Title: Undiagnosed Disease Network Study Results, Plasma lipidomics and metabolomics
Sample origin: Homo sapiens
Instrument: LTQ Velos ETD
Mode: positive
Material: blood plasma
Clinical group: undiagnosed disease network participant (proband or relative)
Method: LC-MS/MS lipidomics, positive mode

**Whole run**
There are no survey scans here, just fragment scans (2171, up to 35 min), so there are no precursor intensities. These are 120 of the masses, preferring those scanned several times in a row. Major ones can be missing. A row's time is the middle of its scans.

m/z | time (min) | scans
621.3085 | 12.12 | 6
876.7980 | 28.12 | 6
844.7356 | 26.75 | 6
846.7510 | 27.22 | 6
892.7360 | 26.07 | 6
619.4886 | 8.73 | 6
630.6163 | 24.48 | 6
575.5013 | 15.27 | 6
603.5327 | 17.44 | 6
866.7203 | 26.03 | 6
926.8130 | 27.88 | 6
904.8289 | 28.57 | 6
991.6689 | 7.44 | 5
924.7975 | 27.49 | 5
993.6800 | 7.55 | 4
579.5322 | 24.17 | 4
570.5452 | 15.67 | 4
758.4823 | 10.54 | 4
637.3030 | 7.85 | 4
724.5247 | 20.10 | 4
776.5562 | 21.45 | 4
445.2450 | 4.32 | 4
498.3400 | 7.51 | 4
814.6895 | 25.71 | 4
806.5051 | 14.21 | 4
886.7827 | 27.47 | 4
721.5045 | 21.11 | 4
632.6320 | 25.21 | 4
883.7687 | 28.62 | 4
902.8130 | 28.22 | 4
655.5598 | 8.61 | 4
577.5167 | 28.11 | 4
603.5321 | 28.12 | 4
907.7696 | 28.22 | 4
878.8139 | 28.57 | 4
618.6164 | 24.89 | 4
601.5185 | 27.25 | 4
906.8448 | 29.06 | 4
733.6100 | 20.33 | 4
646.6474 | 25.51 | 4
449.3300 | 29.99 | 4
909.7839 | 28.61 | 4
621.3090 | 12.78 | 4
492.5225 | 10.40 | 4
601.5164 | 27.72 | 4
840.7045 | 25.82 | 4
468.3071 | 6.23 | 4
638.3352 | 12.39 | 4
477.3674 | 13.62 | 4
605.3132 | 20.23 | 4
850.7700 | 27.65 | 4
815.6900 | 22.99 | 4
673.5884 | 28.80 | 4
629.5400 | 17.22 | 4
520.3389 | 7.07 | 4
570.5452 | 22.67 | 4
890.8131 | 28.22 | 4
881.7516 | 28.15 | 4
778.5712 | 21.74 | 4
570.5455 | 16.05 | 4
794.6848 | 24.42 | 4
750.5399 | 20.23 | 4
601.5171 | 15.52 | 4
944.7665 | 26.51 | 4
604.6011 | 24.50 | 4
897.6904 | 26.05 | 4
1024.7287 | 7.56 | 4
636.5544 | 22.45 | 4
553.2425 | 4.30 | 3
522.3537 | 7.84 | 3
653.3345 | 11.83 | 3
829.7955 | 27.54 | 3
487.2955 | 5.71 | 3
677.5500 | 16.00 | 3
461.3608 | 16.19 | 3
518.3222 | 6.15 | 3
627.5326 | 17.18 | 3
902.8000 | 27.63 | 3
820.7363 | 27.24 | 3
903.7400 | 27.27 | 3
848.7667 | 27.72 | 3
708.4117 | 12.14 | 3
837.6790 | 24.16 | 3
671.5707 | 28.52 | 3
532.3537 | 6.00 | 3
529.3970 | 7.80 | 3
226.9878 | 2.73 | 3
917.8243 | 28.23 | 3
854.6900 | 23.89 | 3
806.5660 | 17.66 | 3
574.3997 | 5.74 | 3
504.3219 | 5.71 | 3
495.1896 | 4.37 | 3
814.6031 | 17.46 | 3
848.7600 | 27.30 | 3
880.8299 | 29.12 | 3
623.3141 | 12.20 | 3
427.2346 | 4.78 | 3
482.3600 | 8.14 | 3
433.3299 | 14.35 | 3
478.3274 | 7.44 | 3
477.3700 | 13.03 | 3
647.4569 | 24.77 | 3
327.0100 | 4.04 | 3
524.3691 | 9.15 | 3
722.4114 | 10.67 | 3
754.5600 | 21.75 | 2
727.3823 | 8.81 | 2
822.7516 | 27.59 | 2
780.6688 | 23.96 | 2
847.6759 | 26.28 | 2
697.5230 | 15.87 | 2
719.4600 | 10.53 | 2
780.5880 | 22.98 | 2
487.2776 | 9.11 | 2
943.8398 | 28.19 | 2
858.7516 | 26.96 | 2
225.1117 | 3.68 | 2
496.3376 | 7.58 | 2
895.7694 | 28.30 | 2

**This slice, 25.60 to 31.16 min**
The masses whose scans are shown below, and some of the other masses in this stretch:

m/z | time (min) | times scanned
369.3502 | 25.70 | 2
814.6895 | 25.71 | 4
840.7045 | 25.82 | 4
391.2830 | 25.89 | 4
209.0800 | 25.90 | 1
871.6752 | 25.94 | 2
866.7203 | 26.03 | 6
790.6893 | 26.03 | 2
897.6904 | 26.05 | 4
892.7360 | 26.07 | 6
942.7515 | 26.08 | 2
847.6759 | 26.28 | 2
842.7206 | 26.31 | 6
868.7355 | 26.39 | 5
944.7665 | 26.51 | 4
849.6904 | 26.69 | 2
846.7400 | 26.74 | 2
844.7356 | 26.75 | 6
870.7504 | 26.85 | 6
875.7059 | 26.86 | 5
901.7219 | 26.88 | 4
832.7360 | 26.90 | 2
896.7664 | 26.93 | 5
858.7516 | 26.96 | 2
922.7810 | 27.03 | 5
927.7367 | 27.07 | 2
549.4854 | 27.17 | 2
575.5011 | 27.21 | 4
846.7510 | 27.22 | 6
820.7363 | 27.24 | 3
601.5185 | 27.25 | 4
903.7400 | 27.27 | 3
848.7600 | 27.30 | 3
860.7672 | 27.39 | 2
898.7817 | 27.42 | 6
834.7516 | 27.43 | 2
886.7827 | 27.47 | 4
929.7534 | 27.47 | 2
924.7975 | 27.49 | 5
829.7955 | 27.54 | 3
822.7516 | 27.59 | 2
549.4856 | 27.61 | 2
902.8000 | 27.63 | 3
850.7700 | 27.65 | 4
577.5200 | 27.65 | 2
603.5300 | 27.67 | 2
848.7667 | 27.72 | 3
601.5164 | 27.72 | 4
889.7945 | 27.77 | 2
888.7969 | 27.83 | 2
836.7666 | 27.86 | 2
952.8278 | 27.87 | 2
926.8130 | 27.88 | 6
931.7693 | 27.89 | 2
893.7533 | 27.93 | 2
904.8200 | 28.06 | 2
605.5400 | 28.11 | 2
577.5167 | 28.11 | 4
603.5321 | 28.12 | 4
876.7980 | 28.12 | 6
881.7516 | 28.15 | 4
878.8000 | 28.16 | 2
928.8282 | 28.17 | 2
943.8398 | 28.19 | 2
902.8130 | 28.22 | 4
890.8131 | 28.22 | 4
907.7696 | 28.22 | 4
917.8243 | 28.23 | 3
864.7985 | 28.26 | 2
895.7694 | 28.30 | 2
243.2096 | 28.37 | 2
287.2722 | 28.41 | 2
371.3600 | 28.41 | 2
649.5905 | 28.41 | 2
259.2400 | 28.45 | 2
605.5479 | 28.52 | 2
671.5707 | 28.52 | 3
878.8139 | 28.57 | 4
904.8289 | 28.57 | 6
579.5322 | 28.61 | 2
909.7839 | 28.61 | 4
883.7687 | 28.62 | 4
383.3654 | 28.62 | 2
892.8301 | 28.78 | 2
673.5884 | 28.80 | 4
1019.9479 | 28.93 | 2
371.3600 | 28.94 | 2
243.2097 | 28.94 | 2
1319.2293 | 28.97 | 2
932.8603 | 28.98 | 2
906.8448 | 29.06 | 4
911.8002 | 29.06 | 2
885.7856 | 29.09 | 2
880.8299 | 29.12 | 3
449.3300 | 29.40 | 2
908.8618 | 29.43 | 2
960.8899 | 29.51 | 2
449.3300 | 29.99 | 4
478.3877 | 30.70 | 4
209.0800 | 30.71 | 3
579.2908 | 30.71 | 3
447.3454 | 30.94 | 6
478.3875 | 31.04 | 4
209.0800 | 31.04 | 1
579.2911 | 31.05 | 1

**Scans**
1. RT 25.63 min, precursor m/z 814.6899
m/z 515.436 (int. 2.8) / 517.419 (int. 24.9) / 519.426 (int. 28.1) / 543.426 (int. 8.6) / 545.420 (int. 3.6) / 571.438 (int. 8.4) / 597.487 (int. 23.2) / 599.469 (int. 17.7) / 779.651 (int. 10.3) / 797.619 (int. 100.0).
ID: Composition C51H92NO6+; not identified further. This scan alone may not settle the call. Much of the strong signal is not assigned to this ion.

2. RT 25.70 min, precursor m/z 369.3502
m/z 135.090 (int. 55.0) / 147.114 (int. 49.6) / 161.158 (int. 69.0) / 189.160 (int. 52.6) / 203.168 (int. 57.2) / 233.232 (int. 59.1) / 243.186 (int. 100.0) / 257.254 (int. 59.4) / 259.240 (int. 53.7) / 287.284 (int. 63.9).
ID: Composition C27H45+; not identified further. This scan alone may not settle the call. Much of the strong signal is not assigned to this ion.

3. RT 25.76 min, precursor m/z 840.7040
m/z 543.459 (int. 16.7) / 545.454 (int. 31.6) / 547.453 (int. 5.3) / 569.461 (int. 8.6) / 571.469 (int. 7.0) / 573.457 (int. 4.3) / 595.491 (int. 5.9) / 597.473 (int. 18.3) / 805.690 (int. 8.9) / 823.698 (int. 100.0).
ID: Composition C53H94NO6+; not identified further.

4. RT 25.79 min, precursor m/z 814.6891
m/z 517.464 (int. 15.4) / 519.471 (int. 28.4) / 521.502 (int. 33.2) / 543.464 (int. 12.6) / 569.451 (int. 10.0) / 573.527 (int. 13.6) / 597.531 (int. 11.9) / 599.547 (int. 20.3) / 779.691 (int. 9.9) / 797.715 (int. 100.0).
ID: Ion formula probably C51H92NO6+. Much of the strong signal is not assigned to this ion.

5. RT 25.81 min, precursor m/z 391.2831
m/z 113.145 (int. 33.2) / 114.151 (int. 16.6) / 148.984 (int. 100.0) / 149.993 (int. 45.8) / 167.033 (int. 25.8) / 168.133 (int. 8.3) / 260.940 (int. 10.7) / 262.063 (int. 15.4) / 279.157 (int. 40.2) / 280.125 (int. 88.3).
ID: C24H39O4+; most likely C24H38O4 as [M+H]+. No structure assigned. Much of the strong signal is not assigned to this ion.

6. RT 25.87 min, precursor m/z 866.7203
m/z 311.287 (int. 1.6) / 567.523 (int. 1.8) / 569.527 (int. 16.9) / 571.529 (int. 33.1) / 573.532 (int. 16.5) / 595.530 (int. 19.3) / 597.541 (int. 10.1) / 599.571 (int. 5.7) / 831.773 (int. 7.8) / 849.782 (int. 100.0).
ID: Ion formula probably C55H96NO6+. Much of the strong signal is not assigned to this ion.

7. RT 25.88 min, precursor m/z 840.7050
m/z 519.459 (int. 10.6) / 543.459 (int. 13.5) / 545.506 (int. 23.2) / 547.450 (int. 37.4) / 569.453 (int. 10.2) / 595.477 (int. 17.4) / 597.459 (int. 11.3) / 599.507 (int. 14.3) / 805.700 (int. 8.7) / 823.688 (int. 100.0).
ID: Ion formula probably C53H94NO6+.

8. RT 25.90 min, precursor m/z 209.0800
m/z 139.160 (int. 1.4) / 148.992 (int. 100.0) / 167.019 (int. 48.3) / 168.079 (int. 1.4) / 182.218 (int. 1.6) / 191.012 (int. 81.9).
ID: Ion formula probably C11H13O4+. This scan alone may not settle the call. Much of the strong signal is not assigned to this ion.

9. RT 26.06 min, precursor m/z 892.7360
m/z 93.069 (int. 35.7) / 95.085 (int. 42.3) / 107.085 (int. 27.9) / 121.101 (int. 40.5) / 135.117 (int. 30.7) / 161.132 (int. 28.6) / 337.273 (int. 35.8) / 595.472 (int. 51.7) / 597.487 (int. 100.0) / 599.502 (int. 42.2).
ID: triacylglycerol; TG 54:8; C57H94O6; [M+NH4]+.

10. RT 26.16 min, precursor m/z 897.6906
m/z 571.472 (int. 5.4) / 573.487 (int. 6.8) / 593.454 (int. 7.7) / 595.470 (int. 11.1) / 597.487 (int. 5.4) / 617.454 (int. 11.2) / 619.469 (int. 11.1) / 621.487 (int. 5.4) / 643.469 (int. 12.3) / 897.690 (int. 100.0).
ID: Appears at about the same time as scan 9, and the two masses fit one molecule, C57H94O6, as [M+NH4]+ there and [M+Na]+ here. That would make the ion C57H94NaO6+.

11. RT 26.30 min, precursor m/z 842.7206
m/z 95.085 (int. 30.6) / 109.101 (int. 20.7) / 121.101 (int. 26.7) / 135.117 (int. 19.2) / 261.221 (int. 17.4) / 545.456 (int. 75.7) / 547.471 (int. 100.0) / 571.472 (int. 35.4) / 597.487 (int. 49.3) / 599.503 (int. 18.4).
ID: Lipid: TG 50:5 (C53H92O6, [M+NH4]+). Sum composition; the individual chains are not resolved.

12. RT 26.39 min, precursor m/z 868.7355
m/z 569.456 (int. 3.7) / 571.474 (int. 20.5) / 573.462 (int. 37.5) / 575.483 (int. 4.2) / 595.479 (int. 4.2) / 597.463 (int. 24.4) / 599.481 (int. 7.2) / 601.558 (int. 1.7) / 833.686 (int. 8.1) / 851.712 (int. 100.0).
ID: Ion formula probably C55H98NO6+.

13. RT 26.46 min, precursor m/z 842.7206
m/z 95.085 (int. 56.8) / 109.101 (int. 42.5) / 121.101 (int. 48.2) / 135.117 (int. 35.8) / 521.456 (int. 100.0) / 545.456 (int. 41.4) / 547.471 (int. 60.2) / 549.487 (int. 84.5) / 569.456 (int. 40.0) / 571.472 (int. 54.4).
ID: Level 3: TG 50:5 | C53H92O6 | [M+NH4]+. Sum composition; the individual chains are not resolved.

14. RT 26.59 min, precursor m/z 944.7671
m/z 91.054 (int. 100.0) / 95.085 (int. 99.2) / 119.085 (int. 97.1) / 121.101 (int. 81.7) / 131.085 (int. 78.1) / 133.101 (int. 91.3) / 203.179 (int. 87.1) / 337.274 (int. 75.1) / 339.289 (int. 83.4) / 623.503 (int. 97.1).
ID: Level 3: TG 58:10 | C61H98O6 | [M+NH4]+.

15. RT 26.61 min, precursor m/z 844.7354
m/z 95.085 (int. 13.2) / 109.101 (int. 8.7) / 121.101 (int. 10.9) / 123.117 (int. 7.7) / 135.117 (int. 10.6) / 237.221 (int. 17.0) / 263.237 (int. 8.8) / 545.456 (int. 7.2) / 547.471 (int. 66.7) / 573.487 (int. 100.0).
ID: [M+NH4]+ of TG 50:4, C53H94O6 (rule-based lipid annotation).

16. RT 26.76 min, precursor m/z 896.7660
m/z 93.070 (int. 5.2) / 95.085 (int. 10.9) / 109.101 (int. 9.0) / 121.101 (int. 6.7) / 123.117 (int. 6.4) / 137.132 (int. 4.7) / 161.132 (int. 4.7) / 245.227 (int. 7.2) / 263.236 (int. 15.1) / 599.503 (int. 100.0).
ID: Level 3: TG 54:6 | C57H98O6 | [M+NH4]+.

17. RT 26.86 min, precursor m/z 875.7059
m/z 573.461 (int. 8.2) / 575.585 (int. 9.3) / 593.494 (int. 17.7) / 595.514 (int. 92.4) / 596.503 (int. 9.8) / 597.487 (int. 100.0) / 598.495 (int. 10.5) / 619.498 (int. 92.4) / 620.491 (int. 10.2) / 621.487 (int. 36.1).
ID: Composition C55H96NaO6+; not identified further. This scan alone may not settle the call.

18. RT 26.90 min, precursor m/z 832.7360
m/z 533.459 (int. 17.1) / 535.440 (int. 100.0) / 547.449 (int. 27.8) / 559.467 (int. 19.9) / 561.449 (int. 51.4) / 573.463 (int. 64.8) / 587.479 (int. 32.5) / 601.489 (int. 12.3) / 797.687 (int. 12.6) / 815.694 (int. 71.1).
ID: Ion formula probably C52H98NO6+. This scan alone may not settle the call.

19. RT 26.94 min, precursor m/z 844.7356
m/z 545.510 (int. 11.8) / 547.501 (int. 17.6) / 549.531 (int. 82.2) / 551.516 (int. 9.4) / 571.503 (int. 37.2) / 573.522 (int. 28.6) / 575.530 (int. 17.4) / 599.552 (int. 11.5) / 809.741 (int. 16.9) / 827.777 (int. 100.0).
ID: Ion formula probably C53H98NO6+. Much of the strong signal is not assigned to this ion.

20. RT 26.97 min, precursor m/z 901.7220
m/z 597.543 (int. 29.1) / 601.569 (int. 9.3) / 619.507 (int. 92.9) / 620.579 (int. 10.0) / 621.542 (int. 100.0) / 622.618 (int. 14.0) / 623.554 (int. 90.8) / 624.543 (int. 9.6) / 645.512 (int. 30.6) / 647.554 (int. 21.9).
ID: This mass peaks at the same time as that of scan 16, and the two masses fit one molecule, C57H98O6, as [M+NH4]+ there and [M+Na]+ here. That would make the ion C57H98NaO6+.

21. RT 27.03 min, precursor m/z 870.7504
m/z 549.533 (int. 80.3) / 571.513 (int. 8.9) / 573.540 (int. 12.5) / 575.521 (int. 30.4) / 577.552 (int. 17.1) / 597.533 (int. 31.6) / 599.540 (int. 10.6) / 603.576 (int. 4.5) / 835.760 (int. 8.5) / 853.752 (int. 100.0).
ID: Ion formula probably C55H100NO6+. Likely class: Glycerolipids.

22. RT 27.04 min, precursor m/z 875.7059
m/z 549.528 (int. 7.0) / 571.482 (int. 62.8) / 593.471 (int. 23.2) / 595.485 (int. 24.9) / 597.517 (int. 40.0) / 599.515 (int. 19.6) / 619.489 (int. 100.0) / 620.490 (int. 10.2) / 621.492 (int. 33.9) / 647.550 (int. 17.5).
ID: Ion formula probably C55H96NaO6+.

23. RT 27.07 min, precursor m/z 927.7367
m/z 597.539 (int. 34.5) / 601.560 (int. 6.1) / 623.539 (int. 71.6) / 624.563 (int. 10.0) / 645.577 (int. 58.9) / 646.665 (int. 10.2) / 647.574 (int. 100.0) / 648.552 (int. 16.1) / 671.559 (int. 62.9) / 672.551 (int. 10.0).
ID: C59H100NaO6+; most likely C59H100O6 as [M+Na]+. No structure assigned. Likely class: Glycerolipids. This scan alone may not settle the call.

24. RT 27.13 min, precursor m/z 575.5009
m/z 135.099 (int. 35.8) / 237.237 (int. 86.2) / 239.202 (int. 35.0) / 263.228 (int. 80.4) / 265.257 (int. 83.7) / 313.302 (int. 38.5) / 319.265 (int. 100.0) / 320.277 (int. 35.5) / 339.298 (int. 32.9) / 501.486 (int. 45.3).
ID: Ion formula probably C37H67O4+.

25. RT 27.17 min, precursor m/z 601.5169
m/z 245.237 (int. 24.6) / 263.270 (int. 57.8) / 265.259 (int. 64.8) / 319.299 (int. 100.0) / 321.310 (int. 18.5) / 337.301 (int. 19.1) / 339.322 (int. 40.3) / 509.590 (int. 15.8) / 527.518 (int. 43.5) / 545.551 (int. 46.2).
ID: Losses from the precursor: C2H2O3 to 527.518. Ion formula probably C39H69O4+.

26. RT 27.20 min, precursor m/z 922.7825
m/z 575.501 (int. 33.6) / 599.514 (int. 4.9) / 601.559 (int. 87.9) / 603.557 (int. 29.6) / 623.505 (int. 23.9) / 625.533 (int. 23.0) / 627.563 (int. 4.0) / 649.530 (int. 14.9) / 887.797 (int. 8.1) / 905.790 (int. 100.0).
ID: Elutes with scan 23, and together they fit one molecule, C59H100O6, as [M+Na]+ there and [M+NH4]+ here. That would make the ion C59H104NO6+.

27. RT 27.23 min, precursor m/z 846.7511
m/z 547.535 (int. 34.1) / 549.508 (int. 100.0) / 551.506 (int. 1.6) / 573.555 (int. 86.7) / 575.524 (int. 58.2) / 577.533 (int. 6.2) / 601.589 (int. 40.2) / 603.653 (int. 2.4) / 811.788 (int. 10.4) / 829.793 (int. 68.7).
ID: Composition C53H100NO6+; not identified further. This scan alone may not settle the call.

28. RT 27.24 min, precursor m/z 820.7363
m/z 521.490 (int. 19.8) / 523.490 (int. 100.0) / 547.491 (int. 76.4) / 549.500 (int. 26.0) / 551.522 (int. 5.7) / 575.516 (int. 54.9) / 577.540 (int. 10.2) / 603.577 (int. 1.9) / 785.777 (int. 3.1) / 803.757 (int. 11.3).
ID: Composition C51H98NO6+; not identified further. This scan alone may not settle the call.

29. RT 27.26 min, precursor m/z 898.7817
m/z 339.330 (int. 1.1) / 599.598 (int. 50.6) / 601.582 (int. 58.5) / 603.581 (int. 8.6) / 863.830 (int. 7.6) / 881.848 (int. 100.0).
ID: Ion formula probably C57H104NO6+. This scan alone may not settle the call.

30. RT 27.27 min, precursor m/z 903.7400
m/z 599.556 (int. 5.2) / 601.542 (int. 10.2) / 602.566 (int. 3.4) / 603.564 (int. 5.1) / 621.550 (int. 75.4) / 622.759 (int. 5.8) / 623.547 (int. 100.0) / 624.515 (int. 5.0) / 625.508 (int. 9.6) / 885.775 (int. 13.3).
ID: Composition C57H100NaO6+; not identified further. This scan alone may not settle the call.

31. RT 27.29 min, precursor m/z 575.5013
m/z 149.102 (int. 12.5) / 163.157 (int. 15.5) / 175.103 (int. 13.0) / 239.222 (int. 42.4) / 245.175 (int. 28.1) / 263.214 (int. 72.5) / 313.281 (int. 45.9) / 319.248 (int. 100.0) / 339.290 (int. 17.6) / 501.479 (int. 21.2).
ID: Composition C37H67O4+; not identified further. This scan alone may not settle the call. Much of the strong signal is not assigned to this ion.

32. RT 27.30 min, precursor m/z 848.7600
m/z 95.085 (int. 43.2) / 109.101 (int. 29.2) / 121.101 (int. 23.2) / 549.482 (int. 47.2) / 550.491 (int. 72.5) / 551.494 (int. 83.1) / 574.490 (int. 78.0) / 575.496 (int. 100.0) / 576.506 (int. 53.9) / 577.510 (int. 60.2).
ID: Composition C53H100NO6+; not identified further. What was isolated is the M+2 isotope of that ion.

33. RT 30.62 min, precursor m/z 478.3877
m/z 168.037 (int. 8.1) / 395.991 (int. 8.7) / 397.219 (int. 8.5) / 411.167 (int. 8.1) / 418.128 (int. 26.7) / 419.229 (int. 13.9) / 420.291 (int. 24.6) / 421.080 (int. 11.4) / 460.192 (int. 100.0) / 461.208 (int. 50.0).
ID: Ion formula probably C29H52NO4+. This scan alone may not settle the call. Much of the strong signal is not assigned to this ion.

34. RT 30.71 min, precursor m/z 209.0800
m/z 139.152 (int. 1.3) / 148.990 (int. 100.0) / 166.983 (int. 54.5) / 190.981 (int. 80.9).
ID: Ion formula probably C11H13O4+. Much of the strong signal is not assigned to this ion.

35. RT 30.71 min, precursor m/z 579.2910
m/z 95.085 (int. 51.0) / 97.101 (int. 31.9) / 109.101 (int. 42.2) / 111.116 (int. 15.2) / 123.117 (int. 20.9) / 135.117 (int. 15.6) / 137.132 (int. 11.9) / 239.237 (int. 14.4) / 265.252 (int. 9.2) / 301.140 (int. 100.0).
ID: Ion formula probably C32H44NaO8+.

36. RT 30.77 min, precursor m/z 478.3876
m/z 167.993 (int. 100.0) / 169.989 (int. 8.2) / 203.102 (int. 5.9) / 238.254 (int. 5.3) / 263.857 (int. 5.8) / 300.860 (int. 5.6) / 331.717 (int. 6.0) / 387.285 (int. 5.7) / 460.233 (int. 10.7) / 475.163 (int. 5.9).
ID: Ion formula probably C29H52NO4+. This scan alone may not settle the call.

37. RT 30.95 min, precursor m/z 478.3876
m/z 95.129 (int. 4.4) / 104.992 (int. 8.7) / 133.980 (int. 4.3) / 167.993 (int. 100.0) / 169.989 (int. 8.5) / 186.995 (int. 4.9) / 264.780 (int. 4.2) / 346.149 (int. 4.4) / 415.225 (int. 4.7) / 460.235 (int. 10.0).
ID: Ion formula probably C29H52NO4+. This scan alone may not settle the call.

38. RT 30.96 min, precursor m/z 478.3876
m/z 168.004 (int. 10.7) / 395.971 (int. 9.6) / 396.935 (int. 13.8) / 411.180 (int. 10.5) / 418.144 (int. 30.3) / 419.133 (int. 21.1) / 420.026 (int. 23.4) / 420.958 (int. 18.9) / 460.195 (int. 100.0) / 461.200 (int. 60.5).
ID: Ion formula probably C29H52NO4+. Much of the strong signal is not assigned to this ion.

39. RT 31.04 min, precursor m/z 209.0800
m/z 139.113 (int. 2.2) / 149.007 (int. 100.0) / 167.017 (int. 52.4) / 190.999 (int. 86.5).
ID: Ion formula probably C11H13O4+. This scan alone may not settle the call. Much of the strong signal is not assigned to this ion.

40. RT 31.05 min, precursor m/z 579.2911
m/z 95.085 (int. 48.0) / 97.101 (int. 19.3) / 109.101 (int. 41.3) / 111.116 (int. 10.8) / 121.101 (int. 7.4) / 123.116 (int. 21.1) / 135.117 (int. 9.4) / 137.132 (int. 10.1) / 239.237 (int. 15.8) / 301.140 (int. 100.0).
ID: Ion formula probably C32H44NaO8+.

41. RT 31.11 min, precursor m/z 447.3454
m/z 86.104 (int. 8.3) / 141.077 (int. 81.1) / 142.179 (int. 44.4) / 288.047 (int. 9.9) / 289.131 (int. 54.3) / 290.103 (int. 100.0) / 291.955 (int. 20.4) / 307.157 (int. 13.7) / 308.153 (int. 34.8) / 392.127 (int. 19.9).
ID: Ion formula probably C28H47O4+. This scan alone may not settle the call. Much of the strong signal is not assigned to this ion.

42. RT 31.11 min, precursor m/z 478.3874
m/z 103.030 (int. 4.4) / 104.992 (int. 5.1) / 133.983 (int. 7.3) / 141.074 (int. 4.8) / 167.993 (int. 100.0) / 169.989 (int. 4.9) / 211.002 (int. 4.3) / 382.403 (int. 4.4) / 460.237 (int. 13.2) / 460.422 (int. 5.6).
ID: Ion formula probably C29H52NO4+. This scan alone may not settle the call. Much of the strong signal is not assigned to this ion.

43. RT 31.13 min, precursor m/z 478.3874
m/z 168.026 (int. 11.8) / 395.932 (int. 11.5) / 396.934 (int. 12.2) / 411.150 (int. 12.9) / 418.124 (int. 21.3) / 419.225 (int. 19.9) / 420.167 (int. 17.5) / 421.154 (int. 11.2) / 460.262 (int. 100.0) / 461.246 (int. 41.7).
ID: Ion formula probably C29H52NO4+. Much of the strong signal is not assigned to this ion.

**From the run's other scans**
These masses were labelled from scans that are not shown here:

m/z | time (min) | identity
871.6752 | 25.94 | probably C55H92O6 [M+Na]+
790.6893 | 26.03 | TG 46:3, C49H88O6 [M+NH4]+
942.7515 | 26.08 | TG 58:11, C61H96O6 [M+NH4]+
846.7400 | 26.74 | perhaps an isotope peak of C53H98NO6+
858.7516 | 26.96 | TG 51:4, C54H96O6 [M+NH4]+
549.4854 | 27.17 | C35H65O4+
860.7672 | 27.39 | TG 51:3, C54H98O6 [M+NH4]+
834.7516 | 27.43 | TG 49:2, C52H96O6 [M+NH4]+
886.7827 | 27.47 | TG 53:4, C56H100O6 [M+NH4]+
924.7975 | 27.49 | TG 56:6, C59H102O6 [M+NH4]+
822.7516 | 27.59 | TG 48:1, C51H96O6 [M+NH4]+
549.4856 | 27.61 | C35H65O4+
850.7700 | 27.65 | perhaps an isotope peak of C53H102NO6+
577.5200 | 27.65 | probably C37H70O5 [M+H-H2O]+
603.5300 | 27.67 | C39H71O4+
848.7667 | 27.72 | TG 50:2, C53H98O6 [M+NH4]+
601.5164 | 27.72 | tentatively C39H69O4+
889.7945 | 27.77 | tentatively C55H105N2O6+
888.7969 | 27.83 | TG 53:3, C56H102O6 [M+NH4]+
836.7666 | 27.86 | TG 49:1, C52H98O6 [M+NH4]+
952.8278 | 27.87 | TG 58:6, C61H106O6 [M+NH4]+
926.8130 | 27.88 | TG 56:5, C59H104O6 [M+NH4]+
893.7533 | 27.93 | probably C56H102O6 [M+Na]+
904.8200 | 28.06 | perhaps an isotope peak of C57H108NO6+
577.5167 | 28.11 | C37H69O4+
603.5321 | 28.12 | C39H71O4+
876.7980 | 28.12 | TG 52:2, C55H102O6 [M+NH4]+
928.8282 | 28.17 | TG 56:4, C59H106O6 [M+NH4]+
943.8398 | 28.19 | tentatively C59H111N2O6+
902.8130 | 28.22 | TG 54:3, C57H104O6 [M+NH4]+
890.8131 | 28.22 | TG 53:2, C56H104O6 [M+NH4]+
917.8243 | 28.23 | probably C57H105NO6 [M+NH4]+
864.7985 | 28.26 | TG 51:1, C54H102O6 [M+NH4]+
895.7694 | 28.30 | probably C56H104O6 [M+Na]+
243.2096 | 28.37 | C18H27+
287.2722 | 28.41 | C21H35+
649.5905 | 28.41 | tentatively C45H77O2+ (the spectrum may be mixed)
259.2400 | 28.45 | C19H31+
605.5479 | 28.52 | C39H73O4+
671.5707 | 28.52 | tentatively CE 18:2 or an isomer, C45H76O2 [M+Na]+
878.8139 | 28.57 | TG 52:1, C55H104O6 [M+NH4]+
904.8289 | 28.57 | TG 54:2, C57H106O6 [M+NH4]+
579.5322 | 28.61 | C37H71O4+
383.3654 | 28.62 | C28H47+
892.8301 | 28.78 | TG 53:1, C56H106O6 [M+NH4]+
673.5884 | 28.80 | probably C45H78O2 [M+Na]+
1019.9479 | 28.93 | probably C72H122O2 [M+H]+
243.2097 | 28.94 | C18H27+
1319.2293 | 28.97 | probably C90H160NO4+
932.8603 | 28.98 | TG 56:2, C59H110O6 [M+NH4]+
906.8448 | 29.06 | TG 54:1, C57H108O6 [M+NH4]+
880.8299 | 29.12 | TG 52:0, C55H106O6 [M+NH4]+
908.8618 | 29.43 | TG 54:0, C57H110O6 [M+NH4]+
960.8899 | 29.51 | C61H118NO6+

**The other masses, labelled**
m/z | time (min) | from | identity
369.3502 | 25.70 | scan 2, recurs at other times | probably C27H45+ (the spectrum may be mixed) (perhaps background, or a peak's tail)
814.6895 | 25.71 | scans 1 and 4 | probably C51H92NO6+ (the spectrum may be mixed)
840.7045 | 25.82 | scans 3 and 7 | probably C53H94NO6+
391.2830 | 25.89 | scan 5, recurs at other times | probably C24H38O4 [M+H]+ (the spectrum may be mixed) (perhaps background, or a peak's tail)
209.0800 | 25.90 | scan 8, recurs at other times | tentatively C11H13O4+ (the spectrum may be mixed) (perhaps background, or a peak's tail)
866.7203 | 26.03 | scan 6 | tentatively C55H96NO6+ (the spectrum may be mixed)
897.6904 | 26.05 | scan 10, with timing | probably [M+Na]+ of the molecule that gives 892.7360 (TG 54:8)
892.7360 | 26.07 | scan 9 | TG 54:8, C57H94O6 [M+NH4]+
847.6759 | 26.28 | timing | probably [M+Na]+ of the molecule that gives 842.7206 (TG 50:5)
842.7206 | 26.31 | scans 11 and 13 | TG 50:5, C53H92O6 [M+NH4]+
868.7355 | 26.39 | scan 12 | tentatively C55H98NO6+
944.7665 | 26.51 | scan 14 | TG 58:10, C61H98O6 [M+NH4]+
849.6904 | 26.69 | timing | probably [M+Na]+ of the molecule that gives 844.7356 (TG 50:4)
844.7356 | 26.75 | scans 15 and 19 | TG 50:4, C53H94O6 [M+NH4]+
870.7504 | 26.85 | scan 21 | tentatively C55H100NO6+
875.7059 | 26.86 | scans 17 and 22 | probably C55H96NaO6+
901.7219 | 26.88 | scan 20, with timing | probably [M+Na]+ of the molecule that gives 896.7664 (TG 54:6)
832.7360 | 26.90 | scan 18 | tentatively C52H98NO6+
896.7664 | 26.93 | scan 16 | TG 54:6, C57H98O6 [M+NH4]+
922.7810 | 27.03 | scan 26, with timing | probably [M+NH4]+ of the molecule that gives 927.7367 (C59H100O6)
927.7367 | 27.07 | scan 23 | probably C59H100O6 [M+Na]+
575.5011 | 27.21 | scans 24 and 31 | tentatively C37H67O4+
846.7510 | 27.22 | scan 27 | probably C53H100NO6+
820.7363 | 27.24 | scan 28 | probably C51H98NO6+
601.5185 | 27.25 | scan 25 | tentatively C39H69O4+
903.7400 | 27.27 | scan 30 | probably C57H100NaO6+
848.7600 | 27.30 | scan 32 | perhaps an isotope peak of C53H100NO6+
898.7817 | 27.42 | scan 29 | tentatively C57H104NO6+
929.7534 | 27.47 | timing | probably [M+Na]+ of the molecule that gives 924.7975 (TG 56:6)
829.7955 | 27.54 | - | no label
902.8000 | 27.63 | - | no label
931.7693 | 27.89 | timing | probably [M+Na]+ of the molecule that gives 926.8130 (TG 56:5)
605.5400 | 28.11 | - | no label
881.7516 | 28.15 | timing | probably [M+Na]+ of the molecule that gives 876.7980 (TG 52:2)
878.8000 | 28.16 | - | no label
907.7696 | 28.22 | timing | probably [M+Na]+ of the molecule that gives 902.8130 (TG 54:3)
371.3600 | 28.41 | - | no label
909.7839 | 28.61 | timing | probably [M+Na]+ of the molecule that gives 904.8289 (TG 54:2)
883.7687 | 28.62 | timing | probably [M+Na]+ of the molecule that gives 878.8139 (TG 52:1)
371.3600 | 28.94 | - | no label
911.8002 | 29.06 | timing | probably [M+Na]+ of the molecule that gives 906.8448 (TG 54:1)
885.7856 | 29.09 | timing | probably [M+Na]+ of the molecule that gives 880.8299 (TG 52:0)
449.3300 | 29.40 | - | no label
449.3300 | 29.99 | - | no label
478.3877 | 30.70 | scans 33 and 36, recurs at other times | tentatively C29H52NO4+ (the spectrum may be mixed) (perhaps background, or a peak's tail)
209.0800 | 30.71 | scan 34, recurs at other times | tentatively C11H13O4+ (the spectrum may be mixed) (perhaps background, or a peak's tail)
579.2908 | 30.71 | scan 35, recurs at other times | tentatively C32H44NaO8+ (perhaps background, or a peak's tail)
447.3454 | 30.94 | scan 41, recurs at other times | tentatively C28H47O4+ (the spectrum may be mixed) (perhaps background, or a peak's tail)
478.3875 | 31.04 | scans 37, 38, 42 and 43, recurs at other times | tentatively C29H52NO4+ (perhaps background, or a peak's tail)
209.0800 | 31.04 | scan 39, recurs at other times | tentatively C11H13O4+ (the spectrum may be mixed) (perhaps background, or a peak's tail)
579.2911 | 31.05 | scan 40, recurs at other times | tentatively C32H44NaO8+ (perhaps background, or a peak's tail)

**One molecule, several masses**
- At 26.07 min, 2 masses probably come from one molecule, TG 54:8 (C57H94O6): 892.7360 [M+NH4]+ and 897.6904 [M+Na]+.
- At 26.31 min, 2 masses probably come from one molecule, TG 50:5 (C53H92O6): 842.7206 [M+NH4]+ and 847.6759 [M+Na]+.
- At 26.75 min, 2 masses probably come from one molecule, TG 50:4 (C53H94O6): 844.7356 [M+NH4]+ and 849.6904 [M+Na]+.
- At 26.93 min, 2 masses probably come from one molecule, TG 54:6 (C57H98O6): 896.7664 [M+NH4]+ and 901.7219 [M+Na]+.
- At 27.07 min, 2 masses probably come from one molecule, C59H100O6: 927.7367 [M+Na]+ and 922.7810 [M+NH4]+.
- At 27.49 min, 2 masses probably come from one molecule, TG 56:6 (C59H102O6): 924.7975 [M+NH4]+ and 929.7534 [M+Na]+.
- At 27.88 min, 2 masses probably come from one molecule, TG 56:5 (C59H104O6): 926.8130 [M+NH4]+ and 931.7693 [M+Na]+.
- At 28.12 min, 2 masses probably come from one molecule, TG 52:2 (C55H102O6): 876.7980 [M+NH4]+ and 881.7516 [M+Na]+.
- At 28.22 min, 2 masses probably come from one molecule, TG 54:3 (C57H104O6): 902.8130 [M+NH4]+ and 907.7696 [M+Na]+.
- At 28.57 min, 2 masses probably come from one molecule, TG 52:1 (C55H104O6): 878.8139 [M+NH4]+ and 883.7687 [M+Na]+.
- At 28.57 min, 2 masses probably come from one molecule, TG 54:2 (C57H106O6): 904.8289 [M+NH4]+ and 909.7839 [M+Na]+.
- At 29.06 min, 2 masses probably come from one molecule, TG 54:1 (C57H108O6): 906.8448 [M+NH4]+ and 911.8002 [M+Na]+.
- At 29.12 min, 2 masses probably come from one molecule, TG 52:0 (C55H106O6): 880.8299 [M+NH4]+ and 885.7856 [M+Na]+.